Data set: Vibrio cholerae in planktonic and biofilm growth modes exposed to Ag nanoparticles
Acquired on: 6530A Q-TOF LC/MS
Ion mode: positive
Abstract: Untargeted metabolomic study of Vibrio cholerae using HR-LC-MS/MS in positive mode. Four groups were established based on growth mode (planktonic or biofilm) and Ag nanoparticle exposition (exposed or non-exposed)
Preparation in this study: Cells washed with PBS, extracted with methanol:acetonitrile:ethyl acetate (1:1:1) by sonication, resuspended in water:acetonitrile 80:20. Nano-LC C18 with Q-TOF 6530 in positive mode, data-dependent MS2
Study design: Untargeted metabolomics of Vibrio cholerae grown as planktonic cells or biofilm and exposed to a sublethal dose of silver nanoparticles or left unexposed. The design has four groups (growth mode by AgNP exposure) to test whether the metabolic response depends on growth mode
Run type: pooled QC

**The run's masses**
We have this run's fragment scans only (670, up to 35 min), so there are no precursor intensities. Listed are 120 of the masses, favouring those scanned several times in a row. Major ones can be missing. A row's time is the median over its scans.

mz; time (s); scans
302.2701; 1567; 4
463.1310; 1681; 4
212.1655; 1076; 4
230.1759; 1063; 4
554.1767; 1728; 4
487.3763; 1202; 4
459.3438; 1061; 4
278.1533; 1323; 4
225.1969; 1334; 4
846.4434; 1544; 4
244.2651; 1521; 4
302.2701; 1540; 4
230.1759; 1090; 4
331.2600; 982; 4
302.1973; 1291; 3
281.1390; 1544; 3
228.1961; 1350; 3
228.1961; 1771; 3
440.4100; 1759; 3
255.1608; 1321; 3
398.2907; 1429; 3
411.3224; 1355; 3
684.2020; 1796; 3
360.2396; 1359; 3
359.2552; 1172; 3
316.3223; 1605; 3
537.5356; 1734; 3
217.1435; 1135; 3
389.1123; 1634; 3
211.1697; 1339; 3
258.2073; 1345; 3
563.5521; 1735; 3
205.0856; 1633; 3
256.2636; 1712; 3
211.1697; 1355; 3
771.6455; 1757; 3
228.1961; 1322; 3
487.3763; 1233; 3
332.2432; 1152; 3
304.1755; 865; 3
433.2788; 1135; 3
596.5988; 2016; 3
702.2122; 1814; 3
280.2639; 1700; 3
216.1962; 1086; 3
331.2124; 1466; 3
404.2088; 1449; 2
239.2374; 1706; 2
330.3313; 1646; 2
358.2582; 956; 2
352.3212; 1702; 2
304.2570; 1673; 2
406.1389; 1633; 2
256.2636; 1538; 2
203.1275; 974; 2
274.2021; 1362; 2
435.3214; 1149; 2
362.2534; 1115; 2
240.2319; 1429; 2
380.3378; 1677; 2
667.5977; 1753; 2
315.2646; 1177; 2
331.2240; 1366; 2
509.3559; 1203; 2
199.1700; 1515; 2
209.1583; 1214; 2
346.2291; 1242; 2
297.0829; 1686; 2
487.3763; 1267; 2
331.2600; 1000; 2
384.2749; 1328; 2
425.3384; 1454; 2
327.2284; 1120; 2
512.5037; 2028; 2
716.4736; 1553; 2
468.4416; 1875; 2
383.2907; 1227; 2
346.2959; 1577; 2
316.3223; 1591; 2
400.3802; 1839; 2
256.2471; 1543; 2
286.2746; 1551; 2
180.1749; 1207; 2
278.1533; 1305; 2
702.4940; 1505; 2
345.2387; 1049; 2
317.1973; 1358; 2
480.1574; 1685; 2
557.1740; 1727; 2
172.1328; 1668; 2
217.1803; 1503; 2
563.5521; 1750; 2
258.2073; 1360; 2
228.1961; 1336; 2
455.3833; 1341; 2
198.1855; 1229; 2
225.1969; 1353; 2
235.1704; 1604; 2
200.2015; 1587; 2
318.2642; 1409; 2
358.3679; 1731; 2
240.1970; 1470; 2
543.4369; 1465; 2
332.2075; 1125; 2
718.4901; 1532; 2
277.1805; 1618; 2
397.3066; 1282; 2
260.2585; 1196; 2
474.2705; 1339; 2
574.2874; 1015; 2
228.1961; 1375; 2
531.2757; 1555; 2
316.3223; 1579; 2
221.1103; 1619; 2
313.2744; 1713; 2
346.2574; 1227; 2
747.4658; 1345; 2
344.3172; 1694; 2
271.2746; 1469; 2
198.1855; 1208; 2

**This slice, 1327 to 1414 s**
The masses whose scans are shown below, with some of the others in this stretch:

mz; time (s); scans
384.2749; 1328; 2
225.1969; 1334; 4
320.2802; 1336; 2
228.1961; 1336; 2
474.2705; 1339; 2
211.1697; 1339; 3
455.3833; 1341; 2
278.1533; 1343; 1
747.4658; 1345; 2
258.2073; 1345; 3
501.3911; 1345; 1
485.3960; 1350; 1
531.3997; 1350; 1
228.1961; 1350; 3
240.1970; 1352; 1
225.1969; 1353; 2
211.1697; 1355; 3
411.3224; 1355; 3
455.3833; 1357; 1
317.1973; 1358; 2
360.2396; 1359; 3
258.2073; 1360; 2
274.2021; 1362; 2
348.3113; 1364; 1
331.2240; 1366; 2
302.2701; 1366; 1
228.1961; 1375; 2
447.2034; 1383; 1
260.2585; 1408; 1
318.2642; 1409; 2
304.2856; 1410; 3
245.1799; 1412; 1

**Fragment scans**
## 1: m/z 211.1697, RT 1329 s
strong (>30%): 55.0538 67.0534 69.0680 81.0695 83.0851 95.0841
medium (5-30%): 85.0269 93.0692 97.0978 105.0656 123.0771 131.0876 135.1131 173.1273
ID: Composition C13H23O2+; not identified further. (p = 0.99).
Fragment ions: 93.0692 C7H9+; 83.0851 C6H11+; 81.0695 C6H9+; 67.0534 C5H7+; 55.0538 C4H7+

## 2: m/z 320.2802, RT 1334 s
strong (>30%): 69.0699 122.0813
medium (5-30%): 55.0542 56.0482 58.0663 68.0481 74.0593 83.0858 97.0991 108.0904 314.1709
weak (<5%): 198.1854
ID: Composition C17H38NO4+; not identified further. (p = 0.97).
Fragment ions: 122.0813 C4H12NO3+; 83.0858 C6H11+; 74.0593 C3H8NO+; 69.0699 C5H9+; 55.0542 C4H7+

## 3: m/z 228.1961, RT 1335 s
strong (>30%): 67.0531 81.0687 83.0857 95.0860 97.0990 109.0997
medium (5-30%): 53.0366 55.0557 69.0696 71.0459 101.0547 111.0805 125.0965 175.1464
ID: Composition C13H26NO2+; not identified further. (p = 1.00).
Fragment ions: 125.0965 C8H13O+; 111.0805 C7H11O+; 95.0860 C7H11+; 83.0857 C6H11+; 81.0687 C6H9+; 69.0696 C5H9+; 67.0531 C5H7+

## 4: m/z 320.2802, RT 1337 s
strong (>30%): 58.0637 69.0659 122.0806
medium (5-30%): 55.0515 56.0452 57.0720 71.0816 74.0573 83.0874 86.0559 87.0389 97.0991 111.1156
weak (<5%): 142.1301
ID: Ion formula probably C17H38NO4+. A better scan would help confirm this.

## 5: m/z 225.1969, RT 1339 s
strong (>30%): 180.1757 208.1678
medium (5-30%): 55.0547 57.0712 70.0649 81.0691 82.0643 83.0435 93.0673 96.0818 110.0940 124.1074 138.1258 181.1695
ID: Composition C13H25N2O+; not identified further. A better scan would help confirm this.

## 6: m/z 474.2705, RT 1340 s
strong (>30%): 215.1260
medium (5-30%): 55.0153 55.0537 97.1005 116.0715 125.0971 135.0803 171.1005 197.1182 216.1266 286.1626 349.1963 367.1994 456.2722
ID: Low-mass fragments fit 97.1005 C7H13+, 55.0537 C4H7+.

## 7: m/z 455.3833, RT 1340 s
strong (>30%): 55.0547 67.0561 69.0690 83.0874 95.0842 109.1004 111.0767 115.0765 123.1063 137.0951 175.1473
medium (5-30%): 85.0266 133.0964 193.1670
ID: Low-mass fragments fit 133.0964 C5H13N2O2+, 109.1004 C8H13+, 69.0690 C5H9+, 55.0547 C4H7+.

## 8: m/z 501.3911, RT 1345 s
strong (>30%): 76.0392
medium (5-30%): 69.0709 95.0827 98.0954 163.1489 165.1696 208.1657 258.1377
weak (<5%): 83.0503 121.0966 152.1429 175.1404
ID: Ion formula probably C27H53N2O6+. A better scan would help confirm this. (p = 0.62).
Fragment ions: 152.1429 C10H18N+; 121.0966 C4H13N2O2+; 98.0954 C6H12N+; 76.0392 C2H6NO2+

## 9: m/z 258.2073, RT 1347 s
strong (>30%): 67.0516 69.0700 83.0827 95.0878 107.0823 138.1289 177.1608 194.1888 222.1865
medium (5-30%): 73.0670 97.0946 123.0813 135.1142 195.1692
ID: Composition C14H28NO3+; not identified further. Some main peaks are unassigned, so the spectrum may be mixed.

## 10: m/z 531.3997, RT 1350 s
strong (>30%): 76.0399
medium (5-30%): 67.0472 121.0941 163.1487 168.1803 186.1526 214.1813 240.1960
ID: Low-mass fragments fit 163.1487 C12H19+, 76.0399 C2H6NO2+.

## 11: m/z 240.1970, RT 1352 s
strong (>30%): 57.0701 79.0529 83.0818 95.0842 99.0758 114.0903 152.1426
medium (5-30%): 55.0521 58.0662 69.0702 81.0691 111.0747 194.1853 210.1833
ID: Composition C14H26NO2+; not identified further. (p = 0.99).
Fragment ions: 210.1833 C13H24NO+; 152.1426 C10H18N+; 114.0903 C6H12NO+; 95.0842 C7H11+; 81.0691 C6H9+; 69.0702 C5H9+; 57.0701 C4H9+

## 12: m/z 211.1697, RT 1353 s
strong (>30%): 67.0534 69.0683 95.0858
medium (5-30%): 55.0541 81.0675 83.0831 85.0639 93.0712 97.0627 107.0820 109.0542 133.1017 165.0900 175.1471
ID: Composition C13H23O2+; not identified further. A better scan would help confirm this. (p = 0.98).
Fragment ions: 175.1471 C13H19+; 133.1017 C10H13+; 95.0858 C7H11+; 85.0639 C5H9O+; 67.0534 C5H7+; 55.0541 C4H7+

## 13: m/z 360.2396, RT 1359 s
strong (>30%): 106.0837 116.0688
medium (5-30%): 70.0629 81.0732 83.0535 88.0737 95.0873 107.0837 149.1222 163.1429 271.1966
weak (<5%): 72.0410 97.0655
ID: Composition C18H34NO6+; not identified further. A better scan would help confirm this.

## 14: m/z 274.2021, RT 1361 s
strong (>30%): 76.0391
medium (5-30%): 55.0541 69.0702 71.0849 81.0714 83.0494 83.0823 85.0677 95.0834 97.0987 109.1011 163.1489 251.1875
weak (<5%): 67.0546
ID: Likely formula C14H27NO4 ([M+H]+, ion C14H28NO4+). (p = 0.95). Likely class: Carboxylic acids and derivatives.
Fragment ions: 109.1011 C8H13+; 83.0494 C5H7O+; 76.0391 C2H6NO2+; 71.0849 C5H11+; 69.0702 C5H9+; 67.0546 C5H7+; 55.0541 C4H7+

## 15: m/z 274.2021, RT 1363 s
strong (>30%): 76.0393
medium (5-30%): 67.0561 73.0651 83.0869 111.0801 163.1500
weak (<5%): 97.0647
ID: Likely formula C14H27NO4 ([M+H]+, ion C14H28NO4+). (p = 0.95). Likely class: Carboxylic acids and derivatives.
Fragment ions: 111.0801 C7H11O+; 97.0647 C6H9O+; 76.0393 C2H6NO2+; 73.0651 C4H9O+

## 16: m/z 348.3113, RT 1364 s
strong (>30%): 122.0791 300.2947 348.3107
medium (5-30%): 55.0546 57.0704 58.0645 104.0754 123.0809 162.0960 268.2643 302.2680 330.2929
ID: Low-mass fragments fit 58.0645 C3H8N+, 57.0704 C4H9+, 55.0546 C4H7+.

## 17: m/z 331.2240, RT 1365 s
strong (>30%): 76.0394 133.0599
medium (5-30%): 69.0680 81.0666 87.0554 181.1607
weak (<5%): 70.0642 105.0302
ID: Likely formula C16H30N2O5 ([M+H]+, ion C16H31N2O5+). (p = 0.97). Likely class: Carboxylic acids and derivatives.
Fragment ions: 133.0599 C4H9N2O3+; 105.0302 C2H5N2O3+; 87.0554 C3H7N2O+; 76.0394 C2H6NO2+; 70.0642 C4H8N+
Ranked candidates for C16H30N2O5 [M+H]+: CCCCCCCCCC(O)CC(=O)NCC(=O)NCC(=O)O (in silico): 0.20; not listed: 0.80

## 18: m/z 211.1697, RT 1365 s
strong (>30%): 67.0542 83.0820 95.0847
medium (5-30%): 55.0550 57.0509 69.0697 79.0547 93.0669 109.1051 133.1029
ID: Composition C13H23O2+; not identified further. (p = 1.00).
Fragment ions: 95.0847 C7H11+; 79.0547 C6H7+; 69.0697 C5H9+; 67.0542 C5H7+; 55.0550 C4H7+

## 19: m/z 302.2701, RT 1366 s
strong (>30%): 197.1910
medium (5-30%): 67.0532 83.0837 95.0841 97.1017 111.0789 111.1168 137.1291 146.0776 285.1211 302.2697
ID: Ion formula probably C17H36NO3+. A better scan would help confirm this.

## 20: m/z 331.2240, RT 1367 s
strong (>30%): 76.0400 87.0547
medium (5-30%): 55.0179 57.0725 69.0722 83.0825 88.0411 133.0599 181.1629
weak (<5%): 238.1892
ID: Likely formula C16H30N2O5 ([M+H]+, ion C16H31N2O5+). (p = 0.92). Likely class: Carboxylic acids and derivatives. A better scan would help confirm this.
Fragment ions: 133.0599 C4H9N2O3+; 87.0547 C3H7N2O+; 76.0400 C2H6NO2+; 55.0179 C3H3O+
Ranked candidates for C16H30N2O5 [M+H]+: CCCCCCCCCC(O)CC(=O)NCC(=O)NCC(=O)O (in silico): 0.18; not listed: 0.82

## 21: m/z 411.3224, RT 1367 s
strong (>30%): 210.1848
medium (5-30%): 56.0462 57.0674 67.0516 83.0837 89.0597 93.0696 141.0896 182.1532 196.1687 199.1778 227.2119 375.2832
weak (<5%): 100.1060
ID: Ion formula probably C23H43N2O4+. (p = 0.83).
Fragment ions: 227.2119 C13H27N2O+; 210.1848 C13H24NO+; 196.1687 C12H22NO+; 182.1532 C11H20NO+; 141.0896 C8H13O2+; 93.0696 C7H9+

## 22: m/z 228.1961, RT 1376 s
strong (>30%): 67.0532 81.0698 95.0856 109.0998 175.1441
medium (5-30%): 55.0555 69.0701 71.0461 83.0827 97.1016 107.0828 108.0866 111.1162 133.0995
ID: Composition C13H26NO2+; not identified further. (p = 1.00).
Fragment ions: 111.1162 C8H15+; 109.0998 C8H13+; 97.1016 C7H13+; 95.0856 C7H11+; 81.0698 C6H9+; 69.0701 C5H9+; 67.0532 C5H7+

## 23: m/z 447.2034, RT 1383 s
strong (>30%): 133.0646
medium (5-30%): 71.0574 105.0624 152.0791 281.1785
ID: Ion formula probably C24H31O8+. A better scan would help confirm this. (p = 0.75).
Fragment ions: 133.0646 C9H9O+

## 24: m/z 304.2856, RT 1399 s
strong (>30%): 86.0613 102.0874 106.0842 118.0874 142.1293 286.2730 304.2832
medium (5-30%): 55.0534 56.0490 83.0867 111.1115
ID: Ion formula probably C17H38NO3+. A better scan would help confirm this.

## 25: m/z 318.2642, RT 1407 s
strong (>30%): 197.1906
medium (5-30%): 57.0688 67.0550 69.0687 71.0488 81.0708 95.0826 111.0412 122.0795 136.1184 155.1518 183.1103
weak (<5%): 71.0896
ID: Ion formula probably C17H36NO4+. (p = 0.64).
Fragment ions: 197.1906 C13H25O+; 71.0488 C4H7O+; 69.0687 C5H9+; 67.0550 C5H7+; 57.0688 C4H9+

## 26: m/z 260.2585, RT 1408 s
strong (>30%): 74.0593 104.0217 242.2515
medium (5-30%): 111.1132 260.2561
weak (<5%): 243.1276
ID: Likely formula C15H33NO2 ([M+H]+, ion C15H34NO2+). (p = 0.76).
Fragment ions: 260.2561 C15H34NO2+ (precursor); 74.0593 C3H8NO+
Ranked candidates for C15H33NO2 [M+H]+: CCCCCCCCCCCCCN(O)CCO: 0.07; 2-amino-3-dodecoxypropan-1-ol, CCCCCCCCCCCCOCC(N)CO: 0.03; not listed: 0.90

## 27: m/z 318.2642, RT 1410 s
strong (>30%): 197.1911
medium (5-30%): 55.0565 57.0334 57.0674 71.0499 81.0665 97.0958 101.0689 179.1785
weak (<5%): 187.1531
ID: Low-mass fragments fit 71.0499 C4H7O+, 57.0334 C3H5O+.

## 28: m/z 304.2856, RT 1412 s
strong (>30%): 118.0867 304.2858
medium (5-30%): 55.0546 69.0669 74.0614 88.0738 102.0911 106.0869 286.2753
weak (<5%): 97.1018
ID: Ion formula probably C17H38NO3+. A better scan would help confirm this. (p = 0.72).
Fragment ions: 304.2858 C17H38NO3+ (precursor); 118.0867 C5H12NO2+; 106.0869 C4H12NO2+; 102.0911 C5H12NO+; 97.1018 C7H13+; 55.0546 C4H7+

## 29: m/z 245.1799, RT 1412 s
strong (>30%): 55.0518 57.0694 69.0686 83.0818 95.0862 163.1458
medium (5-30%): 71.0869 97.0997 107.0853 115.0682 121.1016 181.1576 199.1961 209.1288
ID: Low-mass fragments fit 95.0862 C7H11+.

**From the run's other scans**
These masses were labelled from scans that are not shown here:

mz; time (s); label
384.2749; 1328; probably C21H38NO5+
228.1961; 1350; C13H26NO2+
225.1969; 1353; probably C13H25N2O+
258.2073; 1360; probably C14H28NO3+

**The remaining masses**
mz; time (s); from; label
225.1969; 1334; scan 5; probably C13H25N2O+
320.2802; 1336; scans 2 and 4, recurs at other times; C17H38NO4+ (perhaps background, or a peak's tail)
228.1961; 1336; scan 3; C13H26NO2+
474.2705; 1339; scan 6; unknown
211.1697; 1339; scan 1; C13H23O2+
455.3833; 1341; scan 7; unknown
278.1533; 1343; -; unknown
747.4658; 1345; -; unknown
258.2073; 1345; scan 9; probably C14H28NO3+ (the spectrum may be mixed)
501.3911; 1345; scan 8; tentatively C27H53N2O6+
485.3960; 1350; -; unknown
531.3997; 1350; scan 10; unknown
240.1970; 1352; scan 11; C14H26NO2+
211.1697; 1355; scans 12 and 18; probably C13H23O2+
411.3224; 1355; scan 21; tentatively C23H43N2O4+
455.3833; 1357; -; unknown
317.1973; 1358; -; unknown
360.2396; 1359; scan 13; probably C18H34NO6+
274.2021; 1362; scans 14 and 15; probably C14H27NO4 [M+H]+
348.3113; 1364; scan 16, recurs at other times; unknown (perhaps background, or a peak's tail)
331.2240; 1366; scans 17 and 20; probably C16H30N2O5 [M+H]+
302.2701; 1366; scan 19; tentatively C17H36NO3+
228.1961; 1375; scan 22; C13H26NO2+
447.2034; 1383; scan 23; tentatively C24H31O8+
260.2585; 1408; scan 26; probably C15H33NO2 [M+H]+
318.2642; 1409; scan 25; tentatively C17H36NO4+
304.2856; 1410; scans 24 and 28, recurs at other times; tentatively C17H38NO3+ (perhaps background, or a peak's tail)
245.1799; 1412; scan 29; unknown